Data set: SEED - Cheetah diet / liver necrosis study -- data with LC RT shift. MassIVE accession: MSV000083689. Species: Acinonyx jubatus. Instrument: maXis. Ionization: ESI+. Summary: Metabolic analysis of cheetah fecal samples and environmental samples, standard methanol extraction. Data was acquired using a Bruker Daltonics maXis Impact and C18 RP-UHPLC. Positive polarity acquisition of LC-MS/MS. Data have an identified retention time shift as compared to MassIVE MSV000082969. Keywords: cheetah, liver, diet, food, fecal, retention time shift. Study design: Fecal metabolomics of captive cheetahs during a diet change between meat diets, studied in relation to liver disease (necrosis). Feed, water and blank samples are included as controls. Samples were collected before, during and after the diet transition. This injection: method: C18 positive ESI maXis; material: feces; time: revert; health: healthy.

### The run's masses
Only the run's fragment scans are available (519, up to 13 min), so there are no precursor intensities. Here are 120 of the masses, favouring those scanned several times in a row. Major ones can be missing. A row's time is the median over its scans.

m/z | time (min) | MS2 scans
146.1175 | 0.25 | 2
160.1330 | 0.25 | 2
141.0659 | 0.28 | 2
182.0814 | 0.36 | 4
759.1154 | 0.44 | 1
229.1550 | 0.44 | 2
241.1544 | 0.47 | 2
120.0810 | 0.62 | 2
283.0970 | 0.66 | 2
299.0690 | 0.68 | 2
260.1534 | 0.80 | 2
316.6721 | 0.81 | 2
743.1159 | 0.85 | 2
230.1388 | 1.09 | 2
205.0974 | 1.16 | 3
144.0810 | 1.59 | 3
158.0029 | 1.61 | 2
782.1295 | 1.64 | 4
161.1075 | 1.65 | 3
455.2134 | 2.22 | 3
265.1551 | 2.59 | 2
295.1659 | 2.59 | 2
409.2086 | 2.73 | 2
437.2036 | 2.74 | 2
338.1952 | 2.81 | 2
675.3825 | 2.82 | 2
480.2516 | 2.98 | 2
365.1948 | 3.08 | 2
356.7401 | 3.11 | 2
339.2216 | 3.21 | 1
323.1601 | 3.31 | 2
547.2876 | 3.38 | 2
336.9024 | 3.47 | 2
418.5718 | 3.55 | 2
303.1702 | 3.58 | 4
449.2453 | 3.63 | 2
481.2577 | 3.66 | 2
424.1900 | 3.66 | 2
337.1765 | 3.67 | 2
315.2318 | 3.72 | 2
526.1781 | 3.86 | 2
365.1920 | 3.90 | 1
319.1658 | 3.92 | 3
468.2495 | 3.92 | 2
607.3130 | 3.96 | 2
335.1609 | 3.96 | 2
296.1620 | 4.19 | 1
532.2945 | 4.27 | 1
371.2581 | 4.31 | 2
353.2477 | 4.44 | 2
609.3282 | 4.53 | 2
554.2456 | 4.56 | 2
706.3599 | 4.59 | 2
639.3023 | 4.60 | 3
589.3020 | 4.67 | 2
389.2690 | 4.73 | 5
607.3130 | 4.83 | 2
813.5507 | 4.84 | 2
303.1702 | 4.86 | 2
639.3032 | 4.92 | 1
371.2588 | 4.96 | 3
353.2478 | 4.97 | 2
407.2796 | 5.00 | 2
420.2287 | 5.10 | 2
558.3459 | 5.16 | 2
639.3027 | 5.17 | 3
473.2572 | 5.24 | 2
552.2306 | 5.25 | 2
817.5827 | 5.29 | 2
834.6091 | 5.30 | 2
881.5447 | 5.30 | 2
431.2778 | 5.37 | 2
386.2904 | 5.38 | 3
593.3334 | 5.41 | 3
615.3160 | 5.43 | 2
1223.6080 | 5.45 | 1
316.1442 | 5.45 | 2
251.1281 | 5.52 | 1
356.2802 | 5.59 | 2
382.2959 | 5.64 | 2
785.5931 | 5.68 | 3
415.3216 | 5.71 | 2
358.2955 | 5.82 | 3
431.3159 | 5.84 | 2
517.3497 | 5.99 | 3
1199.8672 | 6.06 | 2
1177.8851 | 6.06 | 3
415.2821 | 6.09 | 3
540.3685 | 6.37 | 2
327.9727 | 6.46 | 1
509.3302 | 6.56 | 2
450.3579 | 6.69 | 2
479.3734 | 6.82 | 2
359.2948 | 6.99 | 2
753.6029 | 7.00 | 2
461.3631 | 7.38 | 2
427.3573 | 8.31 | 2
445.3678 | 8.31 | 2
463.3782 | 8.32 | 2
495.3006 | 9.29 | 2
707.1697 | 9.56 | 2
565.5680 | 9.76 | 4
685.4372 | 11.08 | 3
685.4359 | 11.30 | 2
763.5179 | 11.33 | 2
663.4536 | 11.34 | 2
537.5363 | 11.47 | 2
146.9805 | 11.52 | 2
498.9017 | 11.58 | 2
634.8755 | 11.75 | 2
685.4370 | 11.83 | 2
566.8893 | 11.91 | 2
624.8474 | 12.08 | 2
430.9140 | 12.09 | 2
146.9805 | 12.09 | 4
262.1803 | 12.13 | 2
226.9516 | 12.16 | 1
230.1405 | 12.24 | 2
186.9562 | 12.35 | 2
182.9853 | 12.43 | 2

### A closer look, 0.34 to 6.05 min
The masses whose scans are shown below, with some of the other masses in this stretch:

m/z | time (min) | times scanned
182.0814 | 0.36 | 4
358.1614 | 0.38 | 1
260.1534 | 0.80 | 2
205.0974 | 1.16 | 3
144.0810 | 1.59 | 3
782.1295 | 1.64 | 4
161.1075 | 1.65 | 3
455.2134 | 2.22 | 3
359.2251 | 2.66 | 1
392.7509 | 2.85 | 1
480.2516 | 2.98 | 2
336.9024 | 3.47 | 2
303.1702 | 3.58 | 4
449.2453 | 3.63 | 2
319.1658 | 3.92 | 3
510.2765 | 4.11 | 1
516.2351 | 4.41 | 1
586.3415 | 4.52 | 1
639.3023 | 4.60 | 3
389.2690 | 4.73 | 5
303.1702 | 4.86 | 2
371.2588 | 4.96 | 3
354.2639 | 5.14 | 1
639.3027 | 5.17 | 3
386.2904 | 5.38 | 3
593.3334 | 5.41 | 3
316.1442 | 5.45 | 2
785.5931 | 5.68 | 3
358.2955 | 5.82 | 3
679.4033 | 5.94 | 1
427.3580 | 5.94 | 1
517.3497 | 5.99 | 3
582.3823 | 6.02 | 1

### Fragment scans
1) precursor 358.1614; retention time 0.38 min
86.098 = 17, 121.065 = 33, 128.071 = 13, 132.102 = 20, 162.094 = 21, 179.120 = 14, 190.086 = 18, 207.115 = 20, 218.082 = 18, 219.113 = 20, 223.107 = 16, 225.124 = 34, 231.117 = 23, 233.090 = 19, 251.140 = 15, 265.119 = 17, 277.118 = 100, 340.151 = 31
Ion C15H24N3O7+, likely [M+H]+ of C15H23N3O7; structure open. Class: Carboxylic acids and derivatives.
Peaks:
- m/z 340.151 C15H22N3O6+ loss of H2O
- m/z 277.118 C14H17N2O4+
- m/z 265.119 C13H17N2O4+ loss of C2H7NO3
- m/z 251.140 C13H19N2O3+ loss of C2H5NO4
- m/z 225.124 C11H17N2O3+ loss of C4H7NO4
- m/z 223.107 C11H15N2O3+ loss of C4H9NO4
- m/z 219.113 C12H15N2O2+ loss of C3H9NO5
- m/z 218.082 C12H12NO3+
- m/z 190.086 C11H12NO2+ loss of C4H12N2O5
- m/z 132.102 C6H14NO2+
- m/z 128.071 C6H10NO2+
- m/z 121.065 C8H9O+

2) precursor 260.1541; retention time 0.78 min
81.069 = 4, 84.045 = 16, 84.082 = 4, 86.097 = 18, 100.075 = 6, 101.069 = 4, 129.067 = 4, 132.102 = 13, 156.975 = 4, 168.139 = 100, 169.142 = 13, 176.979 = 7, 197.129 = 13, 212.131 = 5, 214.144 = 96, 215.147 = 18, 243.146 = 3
By mass alone: 168.139 C10H18NO+, 86.097 C5H12N+. Often a marker: 86.097 (leucine or isoleucine immonium); isomers are possible.

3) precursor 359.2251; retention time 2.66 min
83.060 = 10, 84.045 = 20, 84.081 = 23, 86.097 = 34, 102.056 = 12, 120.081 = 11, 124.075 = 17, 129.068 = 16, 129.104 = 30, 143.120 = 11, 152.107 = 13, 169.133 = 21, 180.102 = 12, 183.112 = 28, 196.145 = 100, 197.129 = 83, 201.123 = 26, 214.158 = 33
By mass alone: 152.107 C9H14NO+, 120.081 C8H10N+, 86.097 C5H12N+, 84.081 C5H10N+. Often a marker: 86.097 (leucine or isoleucine immonium), 84.081 (lysine or pipecolate immonium); isomers are possible.

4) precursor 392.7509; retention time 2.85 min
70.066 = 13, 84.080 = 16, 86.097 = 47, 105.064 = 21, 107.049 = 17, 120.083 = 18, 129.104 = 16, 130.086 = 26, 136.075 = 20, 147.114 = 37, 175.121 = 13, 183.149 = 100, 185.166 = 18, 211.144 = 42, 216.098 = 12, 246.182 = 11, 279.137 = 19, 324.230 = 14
By mass alone: 130.086 C6H12NO2+, 107.049 C7H7O+, 86.097 C5H12N+, 84.080 C5H10N+. Often a marker: 86.097 (leucine or isoleucine immonium), 84.080 (lysine or pipecolate immonium); isomers are possible.

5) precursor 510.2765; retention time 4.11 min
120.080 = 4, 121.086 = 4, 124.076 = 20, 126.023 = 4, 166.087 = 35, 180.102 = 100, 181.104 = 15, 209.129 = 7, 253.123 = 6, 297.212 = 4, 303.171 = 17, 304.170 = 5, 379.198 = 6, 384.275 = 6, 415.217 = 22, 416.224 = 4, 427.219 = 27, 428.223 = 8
By mass alone: 166.087 C9H12NO2+, 124.076 C7H10NO+.

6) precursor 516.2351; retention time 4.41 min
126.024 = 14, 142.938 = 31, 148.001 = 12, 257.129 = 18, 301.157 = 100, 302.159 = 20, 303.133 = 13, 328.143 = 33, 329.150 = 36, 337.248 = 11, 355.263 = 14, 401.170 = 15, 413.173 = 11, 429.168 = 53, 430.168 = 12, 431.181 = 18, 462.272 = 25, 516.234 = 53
No confident match or formula.

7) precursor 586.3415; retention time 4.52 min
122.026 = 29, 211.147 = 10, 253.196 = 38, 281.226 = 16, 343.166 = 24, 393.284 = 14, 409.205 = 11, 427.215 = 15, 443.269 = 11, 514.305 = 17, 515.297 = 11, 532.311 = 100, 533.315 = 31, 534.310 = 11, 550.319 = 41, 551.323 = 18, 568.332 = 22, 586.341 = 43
Ion C30H52NO8S+, likely [M+H]+ of C30H51NO8S; structure open. Class: Steroids and steroid derivatives.
Peaks:
- m/z 586.341 C30H52NO8S+ (precursor)
- m/z 568.332 C30H50NO7S+ loss of H2O
- m/z 550.319 C30H48NO6S+ loss of 2 H2O
- m/z 534.310 C26H48NO8S+ loss of C4H4
- m/z 532.311 C30H46NO5S+ loss of 3 H2O
- m/z 443.269 C23H41NO5S+•
- m/z 427.215 C22H35O6S+ loss of C8H17NO2
- m/z 409.205 C22H33O5S+ loss of C8H19NO3
- m/z 393.284 C20H41O7+ loss of C10H11NOS
- m/z 281.226 C21H29+
- m/z 253.196 C19H25+
- m/z 122.026 C3H8NO2S+

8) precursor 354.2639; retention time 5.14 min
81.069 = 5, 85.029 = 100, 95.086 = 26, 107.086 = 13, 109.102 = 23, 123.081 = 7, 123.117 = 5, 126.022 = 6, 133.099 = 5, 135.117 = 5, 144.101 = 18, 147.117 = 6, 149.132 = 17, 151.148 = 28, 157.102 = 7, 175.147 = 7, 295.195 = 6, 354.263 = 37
Ion formula C20H36NO4+; adduct and structure open. Class: Fatty Acyls.
Peaks:
- m/z 354.263 C20H36NO4+ (precursor)
- m/z 157.102 C12H13+
- m/z 151.148 C11H19+
- m/z 149.132 C11H17+
- m/z 147.117 C11H15+
- m/z 135.117 C10H15+
- m/z 123.117 C9H15+
- m/z 123.081 C8H11O+
- m/z 109.102 C8H13+
- m/z 107.086 C8H11+
- m/z 95.086 C7H11+
- m/z 85.029 C4H5O2+
- m/z 81.069 C6H9+

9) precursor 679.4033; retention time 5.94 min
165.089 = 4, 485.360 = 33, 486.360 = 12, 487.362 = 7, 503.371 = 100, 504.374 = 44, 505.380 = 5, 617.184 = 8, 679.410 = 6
Ion C35H60NaO11+, likely [M+Na]+ of C35H60O11; structure open.
Peaks:
- m/z 679.410 C35H60NaO11+ (precursor)
- m/z 503.371 C29H52NaO5+ loss of C6H8O6
- m/z 485.360 C29H50NaO4+ loss of C6H10O7
- m/z 165.089 C8H14NaO2+

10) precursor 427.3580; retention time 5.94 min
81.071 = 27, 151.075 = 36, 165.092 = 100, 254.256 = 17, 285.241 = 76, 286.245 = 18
Best ion formula, uncertain: C29H47O2+. A better scan would help confirm this.
Structure candidates for C29H46O2 [M+H]+, most likely first:
- CC(C)=CCCC(C)=CCCC(C)CCCC1(C)CCc2c(C)c(O)c(C)c(C)c2O1, p=0.12
- CCCCCC=CCC=CCCCCCCCC1(C)CCc2cc(O)c(C)c(C)c2O1, p=0.10
- something else, p=0.78
Peaks:
- m/z 165.092 C10H13O2+
- m/z 151.075 C9H11O2+
- m/z 81.071 C6H9+

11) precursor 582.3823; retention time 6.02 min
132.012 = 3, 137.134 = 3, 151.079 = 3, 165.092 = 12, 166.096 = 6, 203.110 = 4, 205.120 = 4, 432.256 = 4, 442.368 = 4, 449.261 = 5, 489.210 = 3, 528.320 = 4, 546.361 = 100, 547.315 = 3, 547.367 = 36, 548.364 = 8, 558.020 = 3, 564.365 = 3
Losses from the precursor: 2 H2O to 546.361. By mass alone: 165.092 C10H13O2+.

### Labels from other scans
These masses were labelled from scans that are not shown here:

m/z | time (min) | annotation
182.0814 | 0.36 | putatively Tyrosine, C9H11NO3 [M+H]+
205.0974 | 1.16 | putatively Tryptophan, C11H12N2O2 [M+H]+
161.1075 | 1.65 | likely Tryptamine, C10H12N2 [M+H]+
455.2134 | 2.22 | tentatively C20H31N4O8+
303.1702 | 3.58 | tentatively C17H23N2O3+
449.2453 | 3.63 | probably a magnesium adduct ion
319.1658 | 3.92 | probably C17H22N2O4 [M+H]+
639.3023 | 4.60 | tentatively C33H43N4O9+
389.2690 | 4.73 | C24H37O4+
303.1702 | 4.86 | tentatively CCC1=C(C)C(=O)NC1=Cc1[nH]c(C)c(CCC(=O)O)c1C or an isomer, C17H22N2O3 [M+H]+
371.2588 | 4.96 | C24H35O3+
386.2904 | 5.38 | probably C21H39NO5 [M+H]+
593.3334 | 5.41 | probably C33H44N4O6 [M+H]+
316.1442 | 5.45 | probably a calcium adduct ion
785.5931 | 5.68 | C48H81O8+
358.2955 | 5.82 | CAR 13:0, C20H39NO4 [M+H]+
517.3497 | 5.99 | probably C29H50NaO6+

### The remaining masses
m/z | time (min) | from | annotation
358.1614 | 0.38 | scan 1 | probably C15H23N3O7 [M+H]+
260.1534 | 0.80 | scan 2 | unassigned
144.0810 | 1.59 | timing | probably [M+H-NH3]+ of the molecule that gives 161.1075 (likely Tryptamine)
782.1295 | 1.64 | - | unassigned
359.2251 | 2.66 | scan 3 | unassigned
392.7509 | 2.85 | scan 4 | unassigned
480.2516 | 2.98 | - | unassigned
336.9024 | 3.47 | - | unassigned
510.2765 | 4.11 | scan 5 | unassigned
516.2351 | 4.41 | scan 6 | unassigned
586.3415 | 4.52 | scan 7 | probably C30H51NO8S [M+H]+
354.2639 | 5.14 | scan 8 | C20H36NO4+
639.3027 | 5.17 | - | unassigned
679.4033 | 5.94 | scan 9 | probably C35H60O11 [M+Na]+
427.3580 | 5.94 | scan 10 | tentatively C29H47O2+
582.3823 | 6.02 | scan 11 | unassigned

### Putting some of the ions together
- At 1.65 min, 2 masses probably come from one molecule, likely Tryptamine (C10H12N2): 161.1075 [M+H]+ and 144.0810 [M+H-NH3]+.